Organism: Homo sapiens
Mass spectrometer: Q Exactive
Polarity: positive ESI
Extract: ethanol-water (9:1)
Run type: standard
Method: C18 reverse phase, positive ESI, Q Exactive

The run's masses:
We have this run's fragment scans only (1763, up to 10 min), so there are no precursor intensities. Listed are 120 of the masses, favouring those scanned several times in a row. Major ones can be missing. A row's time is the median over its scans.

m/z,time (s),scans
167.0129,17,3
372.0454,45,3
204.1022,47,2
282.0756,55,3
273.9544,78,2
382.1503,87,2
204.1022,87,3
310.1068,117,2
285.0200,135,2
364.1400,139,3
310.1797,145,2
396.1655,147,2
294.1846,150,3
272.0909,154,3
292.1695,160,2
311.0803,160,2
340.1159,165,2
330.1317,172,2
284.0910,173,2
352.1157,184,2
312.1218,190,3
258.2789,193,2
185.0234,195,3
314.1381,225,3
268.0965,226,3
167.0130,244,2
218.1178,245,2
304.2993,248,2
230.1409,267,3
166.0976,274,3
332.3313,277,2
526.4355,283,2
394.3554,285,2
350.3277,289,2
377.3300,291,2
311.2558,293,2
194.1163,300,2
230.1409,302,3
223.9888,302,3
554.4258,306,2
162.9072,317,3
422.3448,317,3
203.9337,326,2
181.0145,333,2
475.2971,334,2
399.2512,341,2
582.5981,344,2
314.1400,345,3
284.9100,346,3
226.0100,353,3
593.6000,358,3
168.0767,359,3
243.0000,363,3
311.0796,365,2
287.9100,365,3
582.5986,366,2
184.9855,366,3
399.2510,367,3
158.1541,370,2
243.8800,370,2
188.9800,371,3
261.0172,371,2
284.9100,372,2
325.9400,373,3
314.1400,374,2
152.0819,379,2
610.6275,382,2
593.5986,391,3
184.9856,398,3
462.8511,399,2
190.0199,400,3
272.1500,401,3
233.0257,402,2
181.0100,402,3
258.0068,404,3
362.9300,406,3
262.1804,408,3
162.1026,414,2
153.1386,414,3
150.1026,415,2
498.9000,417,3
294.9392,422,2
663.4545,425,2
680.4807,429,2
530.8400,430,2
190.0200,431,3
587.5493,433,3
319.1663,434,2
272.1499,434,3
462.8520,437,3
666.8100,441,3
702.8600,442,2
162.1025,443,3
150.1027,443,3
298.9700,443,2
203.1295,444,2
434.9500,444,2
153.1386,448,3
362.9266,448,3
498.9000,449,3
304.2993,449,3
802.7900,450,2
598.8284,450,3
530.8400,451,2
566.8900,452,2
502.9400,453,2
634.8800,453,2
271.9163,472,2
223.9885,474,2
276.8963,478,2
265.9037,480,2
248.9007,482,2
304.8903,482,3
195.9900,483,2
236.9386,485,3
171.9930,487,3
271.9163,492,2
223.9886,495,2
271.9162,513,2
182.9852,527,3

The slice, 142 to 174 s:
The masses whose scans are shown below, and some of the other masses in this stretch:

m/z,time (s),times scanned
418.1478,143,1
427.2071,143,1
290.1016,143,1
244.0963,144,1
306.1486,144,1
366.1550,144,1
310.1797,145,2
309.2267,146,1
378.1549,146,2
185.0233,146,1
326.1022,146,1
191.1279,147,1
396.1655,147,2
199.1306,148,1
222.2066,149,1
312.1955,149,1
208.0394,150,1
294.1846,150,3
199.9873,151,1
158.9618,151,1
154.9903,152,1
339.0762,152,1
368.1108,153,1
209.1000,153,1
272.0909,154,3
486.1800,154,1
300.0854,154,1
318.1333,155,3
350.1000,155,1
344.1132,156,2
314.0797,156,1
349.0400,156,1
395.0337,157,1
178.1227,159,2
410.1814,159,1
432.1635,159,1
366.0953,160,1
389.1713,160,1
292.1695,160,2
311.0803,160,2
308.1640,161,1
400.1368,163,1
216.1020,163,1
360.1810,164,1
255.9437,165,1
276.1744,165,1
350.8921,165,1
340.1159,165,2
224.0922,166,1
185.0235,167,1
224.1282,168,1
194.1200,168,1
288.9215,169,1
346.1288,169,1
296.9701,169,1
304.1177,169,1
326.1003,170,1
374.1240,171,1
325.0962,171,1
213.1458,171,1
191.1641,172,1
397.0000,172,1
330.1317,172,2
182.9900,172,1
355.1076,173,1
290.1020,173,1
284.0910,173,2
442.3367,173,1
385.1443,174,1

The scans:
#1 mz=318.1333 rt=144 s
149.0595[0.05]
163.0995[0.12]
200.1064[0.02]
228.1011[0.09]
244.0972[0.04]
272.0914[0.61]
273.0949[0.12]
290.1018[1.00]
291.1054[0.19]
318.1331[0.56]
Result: Likely formula C17H19NO5 ([M+H]+, ion C17H20NO5+). Confidence 0.88.
Peaks: m/z 318.1331 precursor; m/z 290.1018 C15H16NO5+ (C2H4 lost); m/z 272.0914 C15H14NO4+ (C2H6O lost); m/z 244.0972 C14H14NO3+ (C3H6O2 lost); m/z 228.1011 C14H14NO2+ (C3H6O3 lost); m/z 149.0595 C9H9O2+

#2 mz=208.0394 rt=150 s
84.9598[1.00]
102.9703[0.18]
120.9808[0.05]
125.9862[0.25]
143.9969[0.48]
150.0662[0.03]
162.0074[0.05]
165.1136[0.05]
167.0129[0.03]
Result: Probably not a sample metabolite as such: calcium adduct ion, CaC7H10N3O2+. Confidence 0.80.

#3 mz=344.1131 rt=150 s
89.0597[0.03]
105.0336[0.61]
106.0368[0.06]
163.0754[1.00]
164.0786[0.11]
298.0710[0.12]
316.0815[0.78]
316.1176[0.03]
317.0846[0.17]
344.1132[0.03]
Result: Likely formula C18H17NO6 ([M+H]+, ion C18H18NO6+). A better scan would help confirm this. Confidence 0.72.
Peaks: m/z 344.1132 precursor; m/z 316.0815 C16H14NO6+ (C2H4 lost); m/z 298.0710 C16H12NO5+ (C2H6O lost); m/z 163.0754 C10H11O2+; m/z 105.0336 C7H5O+

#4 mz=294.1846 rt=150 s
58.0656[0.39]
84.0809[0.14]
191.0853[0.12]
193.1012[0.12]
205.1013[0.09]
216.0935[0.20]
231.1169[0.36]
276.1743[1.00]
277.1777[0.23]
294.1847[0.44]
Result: Likely E-10-Hydroxyamitriptyline, CN(C)CCC=C1c2ccccc2CC(O)c2ccccc21 (C20H23NO, [M+H]+). Confidence 0.73.
Peaks: m/z 294.1847 precursor; m/z 276.1743 C20H22N+ (H2O lost); m/z 231.1169 C18H15+; m/z 205.1013 C16H13+ (C4H11NO lost); m/z 193.1012 C15H13+; m/z 191.0853 C15H11+; m/z 84.0809 C5H10N+; m/z 58.0656 C3H8N+ dimethyliminium
Possible structures for C20H23NO [M+H]+ (probability): E-10-Hydroxyamitriptyline, CN(C)CCC=C1c2ccccc2CC(O)c2ccccc21, p=73%; CN(C)CCCC1(O)c2ccccc2C=Cc2ccccc21, p=5%; other, p=22%

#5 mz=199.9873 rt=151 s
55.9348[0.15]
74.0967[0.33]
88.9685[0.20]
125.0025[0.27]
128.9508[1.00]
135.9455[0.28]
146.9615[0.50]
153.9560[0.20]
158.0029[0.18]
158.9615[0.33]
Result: Reads as inorganic or metal-containing ion. Confidence 0.80.

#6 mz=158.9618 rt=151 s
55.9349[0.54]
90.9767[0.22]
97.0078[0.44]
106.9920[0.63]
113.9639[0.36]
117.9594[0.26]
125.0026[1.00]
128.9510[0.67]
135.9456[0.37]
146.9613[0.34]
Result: Reads as salt cluster ion. Confidence 0.80.

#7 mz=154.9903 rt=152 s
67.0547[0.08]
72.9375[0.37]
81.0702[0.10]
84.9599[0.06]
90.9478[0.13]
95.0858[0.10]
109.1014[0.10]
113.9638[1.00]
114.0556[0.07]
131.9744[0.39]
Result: Probably not a sample metabolite as such: iron adduct ion, FeC4H7N2O+. Confidence 0.96.

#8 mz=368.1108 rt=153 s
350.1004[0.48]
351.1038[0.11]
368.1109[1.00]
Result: Tentative composition C18H19NNaO6+. A better scan would help confirm this. Confidence 0.70.
Peaks: m/z 368.1109 precursor; m/z 350.1004 C18H17NNaO5+ (H2O lost)

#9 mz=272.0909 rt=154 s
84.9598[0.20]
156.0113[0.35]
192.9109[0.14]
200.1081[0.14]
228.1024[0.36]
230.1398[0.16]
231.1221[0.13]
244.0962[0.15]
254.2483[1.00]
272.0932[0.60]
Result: Tentative composition C15H14NO4+. A better scan would help confirm this. Much of the strong signal is not assigned to this ion.

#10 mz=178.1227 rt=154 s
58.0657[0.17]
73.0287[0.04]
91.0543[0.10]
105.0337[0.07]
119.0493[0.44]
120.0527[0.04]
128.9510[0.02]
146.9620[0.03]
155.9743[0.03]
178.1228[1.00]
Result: Likely formula C11H16NO ([M]+, ion C11H16NO+). Confidence 0.84.
Peaks: m/z 178.1228 precursor; m/z 119.0493 C8H7O+ (C3H9N lost); m/z 105.0337 C7H5O+ (C4H11N lost); m/z 91.0543 C7H7+ (C4H9NO lost); m/z 58.0657 C3H8N+
Possible structures for C11H16NO [M]+ (probability): trimethyl(phenacyl)azanium, C[N+](C)(C)CC(=O)c1ccccc1, p=53%; other, p=47%

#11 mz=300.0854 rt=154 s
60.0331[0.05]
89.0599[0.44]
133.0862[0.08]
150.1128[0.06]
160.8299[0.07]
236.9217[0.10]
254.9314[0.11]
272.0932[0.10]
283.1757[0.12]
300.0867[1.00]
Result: Tentative composition C16H14NO5+. This spectrum alone may not be enough to confirm it.

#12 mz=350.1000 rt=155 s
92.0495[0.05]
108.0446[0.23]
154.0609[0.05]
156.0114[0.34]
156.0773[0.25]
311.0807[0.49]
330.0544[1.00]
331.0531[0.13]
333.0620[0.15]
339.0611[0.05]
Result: Tentative composition C18H17NNaO5+. This ion alone may not settle the call. Much of the strong signal is not assigned to this ion.

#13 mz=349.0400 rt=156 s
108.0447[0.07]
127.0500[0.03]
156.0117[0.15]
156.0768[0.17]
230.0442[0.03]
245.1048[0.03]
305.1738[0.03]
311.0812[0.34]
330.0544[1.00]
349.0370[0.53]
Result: Tentative composition C12H14KN4O4S+. Much of the strong signal is not assigned to this ion.

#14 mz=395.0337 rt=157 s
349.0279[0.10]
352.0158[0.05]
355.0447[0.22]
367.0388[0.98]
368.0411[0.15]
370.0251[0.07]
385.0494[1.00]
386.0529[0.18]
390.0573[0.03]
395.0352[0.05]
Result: Neutral losses: CO to 367.0388, CH2O2 to 349.0279. No formula scored well. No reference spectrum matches.

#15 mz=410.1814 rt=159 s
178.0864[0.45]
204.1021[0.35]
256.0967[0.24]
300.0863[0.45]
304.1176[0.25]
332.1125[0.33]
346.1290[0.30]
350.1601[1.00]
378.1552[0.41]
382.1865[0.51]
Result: Likely formula C20H27NO8 ([M+H]+, ion C20H28NO8+). Confidence 0.85.
Peaks: m/z 382.1865 C19H28NO7+ (CO lost); m/z 378.1552 C19H24NO7+ (CH4O lost); m/z 350.1601 C18H24NO6+ (C2H4O2 lost); m/z 346.1290 C18H20NO6+; m/z 332.1125 C17H18NO6+; m/z 304.1176 C16H18NO5+; m/z 204.1021 C12H14NO2+; m/z 178.0864 C10H12NO2+

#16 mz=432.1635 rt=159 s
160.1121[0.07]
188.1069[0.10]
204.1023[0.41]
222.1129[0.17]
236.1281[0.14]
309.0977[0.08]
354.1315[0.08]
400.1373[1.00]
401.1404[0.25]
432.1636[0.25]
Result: Elutes with scan 15, and the two masses fit one molecule, C20H27NO8, as [M+H]+ there and [M+Na]+ here. The ion is then C20H27NNaO8+.
Peaks: m/z 432.1636 precursor; m/z 400.1373 C19H23NNaO7+ (CH4O lost); m/z 309.0977 C15H17O7+; m/z 236.1281 C13H18NO3+; m/z 222.1129 C12H16NO3+; m/z 204.1023 C12H14NO2+; m/z 188.1069 C12H14NO+; m/z 160.1121 C11H14N+

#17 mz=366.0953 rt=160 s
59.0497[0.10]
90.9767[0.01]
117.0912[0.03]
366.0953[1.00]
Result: Appears at about the same time as scan 3, and the two masses fit one molecule, C18H17NO6, as [M+H]+ there and [M+Na]+ here. So this ion is probably C18H17NNaO6+.
Peaks: m/z 366.0953 precursor; m/z 59.0497 C3H7O+

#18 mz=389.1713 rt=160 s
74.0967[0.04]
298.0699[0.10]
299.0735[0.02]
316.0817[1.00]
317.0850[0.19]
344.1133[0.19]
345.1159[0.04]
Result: Tentative composition C20H25N2O6+. Confidence 0.55.
Peaks: m/z 344.1133 C18H18NO6+ (C2H7N lost); m/z 316.0817 C16H14NO6+ (C4H11N lost)

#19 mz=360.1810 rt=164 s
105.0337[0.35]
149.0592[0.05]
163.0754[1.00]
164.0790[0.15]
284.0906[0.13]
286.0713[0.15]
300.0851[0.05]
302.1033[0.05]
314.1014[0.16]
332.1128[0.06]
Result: Likely formula C20H22O5 ([M+NH4]+, ion C20H26NO5+). Confidence 0.88. Likely class: Benzene and substituted derivatives. A better scan would help confirm this.
Peaks: m/z 302.1033 C16H16NO5+ (C4H10 lost); m/z 163.0754 C10H11O2+; m/z 149.0592 C9H9O2+; m/z 105.0337 C7H5O+
Possible structures for C20H22O5 [M+NH4]+ (probability): Di(propylene glycol) dibenzoate, CC(COCC(C)OC(=O)c1ccccc1)OC(=O)c1ccccc1, p=27%; 2-(2-benzoyloxypropoxy)propyl benzoate, CC(COC(=O)c1ccccc1)OCC(C)OC(=O)c1ccccc1, p=11%; 3-(3-benzoyloxypropoxy)propyl benzoate, O=C(OCCCOCCCOC(=O)c1ccccc1)c1ccccc1, p=7%; 2-(1-benzoyloxypropan-2-yloxy)propyl benzoate, CC(COC(=O)c1ccccc1)OC(C)COC(=O)c1ccccc1, p=6%; other, p=49%

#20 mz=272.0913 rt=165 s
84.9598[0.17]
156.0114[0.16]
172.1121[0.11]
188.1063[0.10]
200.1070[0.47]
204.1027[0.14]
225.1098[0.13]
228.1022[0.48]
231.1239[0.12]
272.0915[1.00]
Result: Tentative composition C15H14NO4+. Confidence 0.77.
Peaks: m/z 272.0915 precursor; m/z 228.1022 C14H14NO2+ (CO2 lost); m/z 200.1070 C13H14NO+ (C2O3 lost); m/z 188.1063 C12H14NO+ (C3O3 lost); m/z 172.1121 C12H14N+ (C3O4 lost)

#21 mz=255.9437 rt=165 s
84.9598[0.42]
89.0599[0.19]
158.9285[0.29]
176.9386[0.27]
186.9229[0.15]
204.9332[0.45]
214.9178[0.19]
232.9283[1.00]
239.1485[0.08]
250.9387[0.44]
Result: Reads as inorganic or metal-containing ion. Confidence 0.80.

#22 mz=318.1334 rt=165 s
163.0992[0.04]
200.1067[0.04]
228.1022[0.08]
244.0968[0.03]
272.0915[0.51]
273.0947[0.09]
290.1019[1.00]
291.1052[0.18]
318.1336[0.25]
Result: Likely formula C17H19NO5 ([M+H]+, ion C17H20NO5+). Confidence 0.88.
Peaks: m/z 318.1336 precursor; m/z 290.1019 C15H16NO5+ (C2H4 lost); m/z 272.0915 C15H14NO4+ (C2H6O lost); m/z 228.1022 C14H14NO2+ (C3H6O3 lost); m/z 200.1067 C13H14NO+

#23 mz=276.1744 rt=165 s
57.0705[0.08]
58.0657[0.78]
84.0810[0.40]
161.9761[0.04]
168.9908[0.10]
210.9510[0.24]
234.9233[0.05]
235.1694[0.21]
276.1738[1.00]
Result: [M+H]+ of C20H21N; best candidate, uncertain: cyclobenzaprine, CN(C)CCC=C1c2ccccc2C=Cc2ccccc21. Confidence 0.52.
Peaks: m/z 276.1738 precursor; m/z 84.0810 C5H10N+; m/z 58.0657 C3H8N+; m/z 57.0705 C4H9+
Possible structures (probability): cyclobenzaprine, CN(C)CCC=C1c2ccccc2C=Cc2ccccc21 as [M+H]+, p=52%; E-10-Hydroxyamitriptyline, CN(C)CCC=C1c2ccccc2CC(O)c2ccccc21 as [M+H-H2O]+, p=12%; other, p=36%

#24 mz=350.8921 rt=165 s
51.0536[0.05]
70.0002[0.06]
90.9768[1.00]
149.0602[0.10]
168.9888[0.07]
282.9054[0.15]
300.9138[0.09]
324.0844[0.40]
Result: Reads as inorganic or metal-containing ion. A better scan would help confirm this. Confidence 0.75.

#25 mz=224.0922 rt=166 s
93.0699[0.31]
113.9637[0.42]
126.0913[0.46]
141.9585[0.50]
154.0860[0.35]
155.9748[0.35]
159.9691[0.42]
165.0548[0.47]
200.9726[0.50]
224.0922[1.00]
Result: Tentative composition C11H14NO4+. This spectrum alone may not be enough to confirm it.

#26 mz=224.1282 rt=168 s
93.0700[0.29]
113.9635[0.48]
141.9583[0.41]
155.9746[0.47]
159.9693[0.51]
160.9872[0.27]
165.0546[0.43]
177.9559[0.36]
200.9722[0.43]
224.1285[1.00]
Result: Tentative composition C12H18NO3+. A better scan would help confirm this. Much of the strong signal is not assigned to this ion.

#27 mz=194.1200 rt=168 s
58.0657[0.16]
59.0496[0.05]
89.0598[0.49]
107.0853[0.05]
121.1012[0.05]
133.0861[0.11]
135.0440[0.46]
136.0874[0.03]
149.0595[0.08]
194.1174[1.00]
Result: Likely formula C11H15NO2 ([M+H]+, ion C11H16NO2+). Confidence 0.85.
Peaks: m/z 194.1174 precursor; m/z 149.0595 C9H9O2+ (C2H7N lost); m/z 135.0440 C8H7O2+ (C3H9N lost); m/z 121.1012 C9H13+ (C2H3NO2 lost); m/z 107.0853 C8H11+ (C3H5NO2 lost); m/z 59.0496 C3H7O+; m/z 58.0657 C3H8N+

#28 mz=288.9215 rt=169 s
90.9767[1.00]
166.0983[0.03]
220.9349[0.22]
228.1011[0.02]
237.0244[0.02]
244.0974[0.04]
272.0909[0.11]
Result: Reads as inorganic or metal-containing ion. Confidence 0.80.

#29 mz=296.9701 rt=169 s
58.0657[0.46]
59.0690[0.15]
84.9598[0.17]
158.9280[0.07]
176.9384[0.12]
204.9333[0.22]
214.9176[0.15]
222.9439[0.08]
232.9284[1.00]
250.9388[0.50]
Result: Reads as inorganic or metal-containing ion. Confidence 0.80.

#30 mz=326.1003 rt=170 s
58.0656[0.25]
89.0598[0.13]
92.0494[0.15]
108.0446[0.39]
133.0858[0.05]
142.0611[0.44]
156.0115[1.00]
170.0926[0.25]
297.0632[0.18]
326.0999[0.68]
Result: Likely formula C16H17NO5 ([M+Na]+, ion C16H17NNaO5+). This ion alone may not settle the call. Confidence 0.84.
Peaks: m/z 326.0999 precursor; m/z 170.0926 C10H13NNa+; m/z 133.0858 C6H13O3+; m/z 108.0446 C6H6NO+; m/z 92.0494 C6H6N+; m/z 89.0598 C4H9O2+; m/z 58.0656 C3H8N+

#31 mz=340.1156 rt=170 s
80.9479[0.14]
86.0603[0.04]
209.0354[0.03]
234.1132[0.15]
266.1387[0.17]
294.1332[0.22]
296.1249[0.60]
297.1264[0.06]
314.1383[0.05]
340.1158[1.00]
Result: Tentative composition C17H19NNaO5+. Confidence 0.68.
Peaks: m/z 340.1158 precursor; m/z 296.1249 C16H19NNaO3+ (CO2 lost); m/z 234.1132 C13H16NO3+; m/z 86.0603 C4H8NO+

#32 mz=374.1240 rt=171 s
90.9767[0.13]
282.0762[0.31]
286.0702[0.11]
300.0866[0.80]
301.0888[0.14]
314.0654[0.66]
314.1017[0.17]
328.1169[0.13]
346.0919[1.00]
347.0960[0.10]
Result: Likely formula C19H19NO7 ([M+H]+, ion C19H20NO7+). Confidence 0.77.
Peaks: m/z 346.0919 C17H16NO7+ (C2H4 lost); m/z 328.1169 C18H18NO5+ (CH2O2 lost); m/z 314.1017 C17H16NO5+ (C2H4O2 lost); m/z 314.0654 C16H12NO6+ (C3H8O lost); m/z 300.0866 C16H14NO5+ (C3H6O2 lost); m/z 286.0702 C15H12NO5+ (C4H8O2 lost); m/z 282.0762 C16H12NO4+ (C3H8O3 lost)

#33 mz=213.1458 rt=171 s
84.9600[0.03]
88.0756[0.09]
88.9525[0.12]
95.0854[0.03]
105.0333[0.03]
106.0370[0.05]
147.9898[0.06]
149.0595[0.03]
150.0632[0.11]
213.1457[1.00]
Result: Composition C10H22NaO3+; not identified further. This ion alone may not settle the call.

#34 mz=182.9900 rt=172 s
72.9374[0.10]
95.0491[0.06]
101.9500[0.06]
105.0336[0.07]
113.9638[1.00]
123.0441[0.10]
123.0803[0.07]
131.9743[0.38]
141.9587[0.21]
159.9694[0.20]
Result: Reads as inorganic or metal-containing ion. A better scan would help confirm this. Confidence 0.77.

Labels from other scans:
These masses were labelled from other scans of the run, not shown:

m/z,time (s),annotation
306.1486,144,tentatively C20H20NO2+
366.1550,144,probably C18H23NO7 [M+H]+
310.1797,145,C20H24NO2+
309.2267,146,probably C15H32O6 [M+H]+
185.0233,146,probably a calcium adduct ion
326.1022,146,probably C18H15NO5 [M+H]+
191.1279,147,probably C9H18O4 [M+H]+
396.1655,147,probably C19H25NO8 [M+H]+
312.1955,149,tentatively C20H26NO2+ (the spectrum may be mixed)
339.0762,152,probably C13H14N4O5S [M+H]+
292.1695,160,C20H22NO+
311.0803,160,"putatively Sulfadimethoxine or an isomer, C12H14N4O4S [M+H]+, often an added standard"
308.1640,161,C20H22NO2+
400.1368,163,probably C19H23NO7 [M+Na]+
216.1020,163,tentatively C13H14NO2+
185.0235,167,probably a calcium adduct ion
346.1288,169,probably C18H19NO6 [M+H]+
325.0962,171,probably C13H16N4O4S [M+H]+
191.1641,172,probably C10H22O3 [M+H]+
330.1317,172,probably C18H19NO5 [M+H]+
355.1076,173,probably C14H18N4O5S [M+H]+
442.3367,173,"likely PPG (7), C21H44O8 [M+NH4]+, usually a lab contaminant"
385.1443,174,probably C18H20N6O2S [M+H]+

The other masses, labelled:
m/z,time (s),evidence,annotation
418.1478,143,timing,probably [M+Na]+ of the molecule that gives 396.1655 (C19H25NO8)
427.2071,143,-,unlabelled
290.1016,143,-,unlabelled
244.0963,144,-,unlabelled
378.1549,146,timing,probably [M+H-H2O]+ of the molecule that gives 396.1655 (C19H25NO8)
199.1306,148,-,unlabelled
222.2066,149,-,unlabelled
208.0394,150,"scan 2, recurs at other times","probably a calcium adduct ion (perhaps background, or a peak's tail)"
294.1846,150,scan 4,"likely E-10-Hydroxyamitriptyline, C20H23NO [M+H]+"
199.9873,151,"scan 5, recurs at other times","probably an inorganic or metal-containing ion (perhaps background, or a peak's tail)"
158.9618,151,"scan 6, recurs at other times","probably a salt cluster ion (perhaps background, or a peak's tail)"
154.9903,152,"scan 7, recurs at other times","probably an iron adduct ion (perhaps background, or a peak's tail)"
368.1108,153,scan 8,tentatively C18H19NNaO6+
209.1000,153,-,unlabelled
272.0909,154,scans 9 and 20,tentatively C15H14NO4+ (the spectrum may be mixed)
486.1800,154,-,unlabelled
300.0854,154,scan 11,tentatively C16H14NO5+
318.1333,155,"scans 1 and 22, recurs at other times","probably C17H19NO5 [M+H]+ (perhaps background, or a peak's tail)"
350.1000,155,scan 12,tentatively C18H17NNaO5+ (the spectrum may be mixed)
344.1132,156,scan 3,probably C18H17NO6 [M+H]+
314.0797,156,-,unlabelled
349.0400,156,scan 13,tentatively C12H14KN4O4S+ (the spectrum may be mixed)
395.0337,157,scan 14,unlabelled
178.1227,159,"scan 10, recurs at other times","probably C11H16NO [M]+ (perhaps background, or a peak's tail)"
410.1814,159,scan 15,probably C20H27NO8 [M+H]+
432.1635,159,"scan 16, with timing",probably [M+Na]+ of the molecule that gives 410.1814 (C20H27NO8)
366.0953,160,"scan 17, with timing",probably [M+Na]+ of the molecule that gives 344.1132 (C18H17NO6)
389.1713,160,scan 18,tentatively C20H25N2O6+
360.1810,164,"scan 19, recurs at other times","probably C20H22O5 [M+NH4]+ (perhaps background, or a peak's tail)"
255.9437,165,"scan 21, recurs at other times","probably an inorganic or metal-containing ion (perhaps background, or a peak's tail)"
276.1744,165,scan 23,"tentatively cyclobenzaprine, C20H21N [M+H]+"
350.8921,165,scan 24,probably an inorganic or metal-containing ion
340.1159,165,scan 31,tentatively C17H19NNaO5+
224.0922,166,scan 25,tentatively C11H14NO4+
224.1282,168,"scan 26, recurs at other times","tentatively C12H18NO3+ (the spectrum may be mixed) (perhaps background, or a peak's tail)"
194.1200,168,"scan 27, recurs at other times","probably C11H15NO2 [M+H]+ (perhaps background, or a peak's tail)"
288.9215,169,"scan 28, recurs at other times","probably an inorganic or metal-containing ion (perhaps background, or a peak's tail)"
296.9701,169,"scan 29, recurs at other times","probably an inorganic or metal-containing ion (perhaps background, or a peak's tail)"
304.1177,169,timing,probably [M+H]+ of the molecule that gives 326.1003 (C16H17NO5)
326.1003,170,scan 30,probably C16H17NO5 [M+Na]+
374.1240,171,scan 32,probably C19H19NO7 [M+H]+
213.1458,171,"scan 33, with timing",probably [M+Na]+ of the molecule that gives 191.1641 (C10H22O3)
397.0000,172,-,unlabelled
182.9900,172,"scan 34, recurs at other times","probably an inorganic or metal-containing ion (perhaps background, or a peak's tail)"
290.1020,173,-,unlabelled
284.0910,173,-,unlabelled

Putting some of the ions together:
- At 147 s, 3 masses probably come from one molecule, C19H25NO8: 396.1655 [M+H]+, 418.1478 [M+Na]+ and 378.1549 [M+H-H2O]+.
- At 156 s, 2 masses probably come from one molecule, C18H17NO6: 344.1132 [M+H]+ and 366.0953 [M+Na]+.
- At 159 s, 2 masses probably come from one molecule, C20H27NO8: 410.1814 [M+H]+ and 432.1635 [M+Na]+.
- At 170 s, 2 masses probably come from one molecule, C16H17NO5: 326.1003 [M+Na]+ and 304.1177 [M+H]+.
- At 172 s, 2 masses probably come from one molecule, C10H22O3: 191.1641 [M+H]+ and 213.1458 [M+Na]+.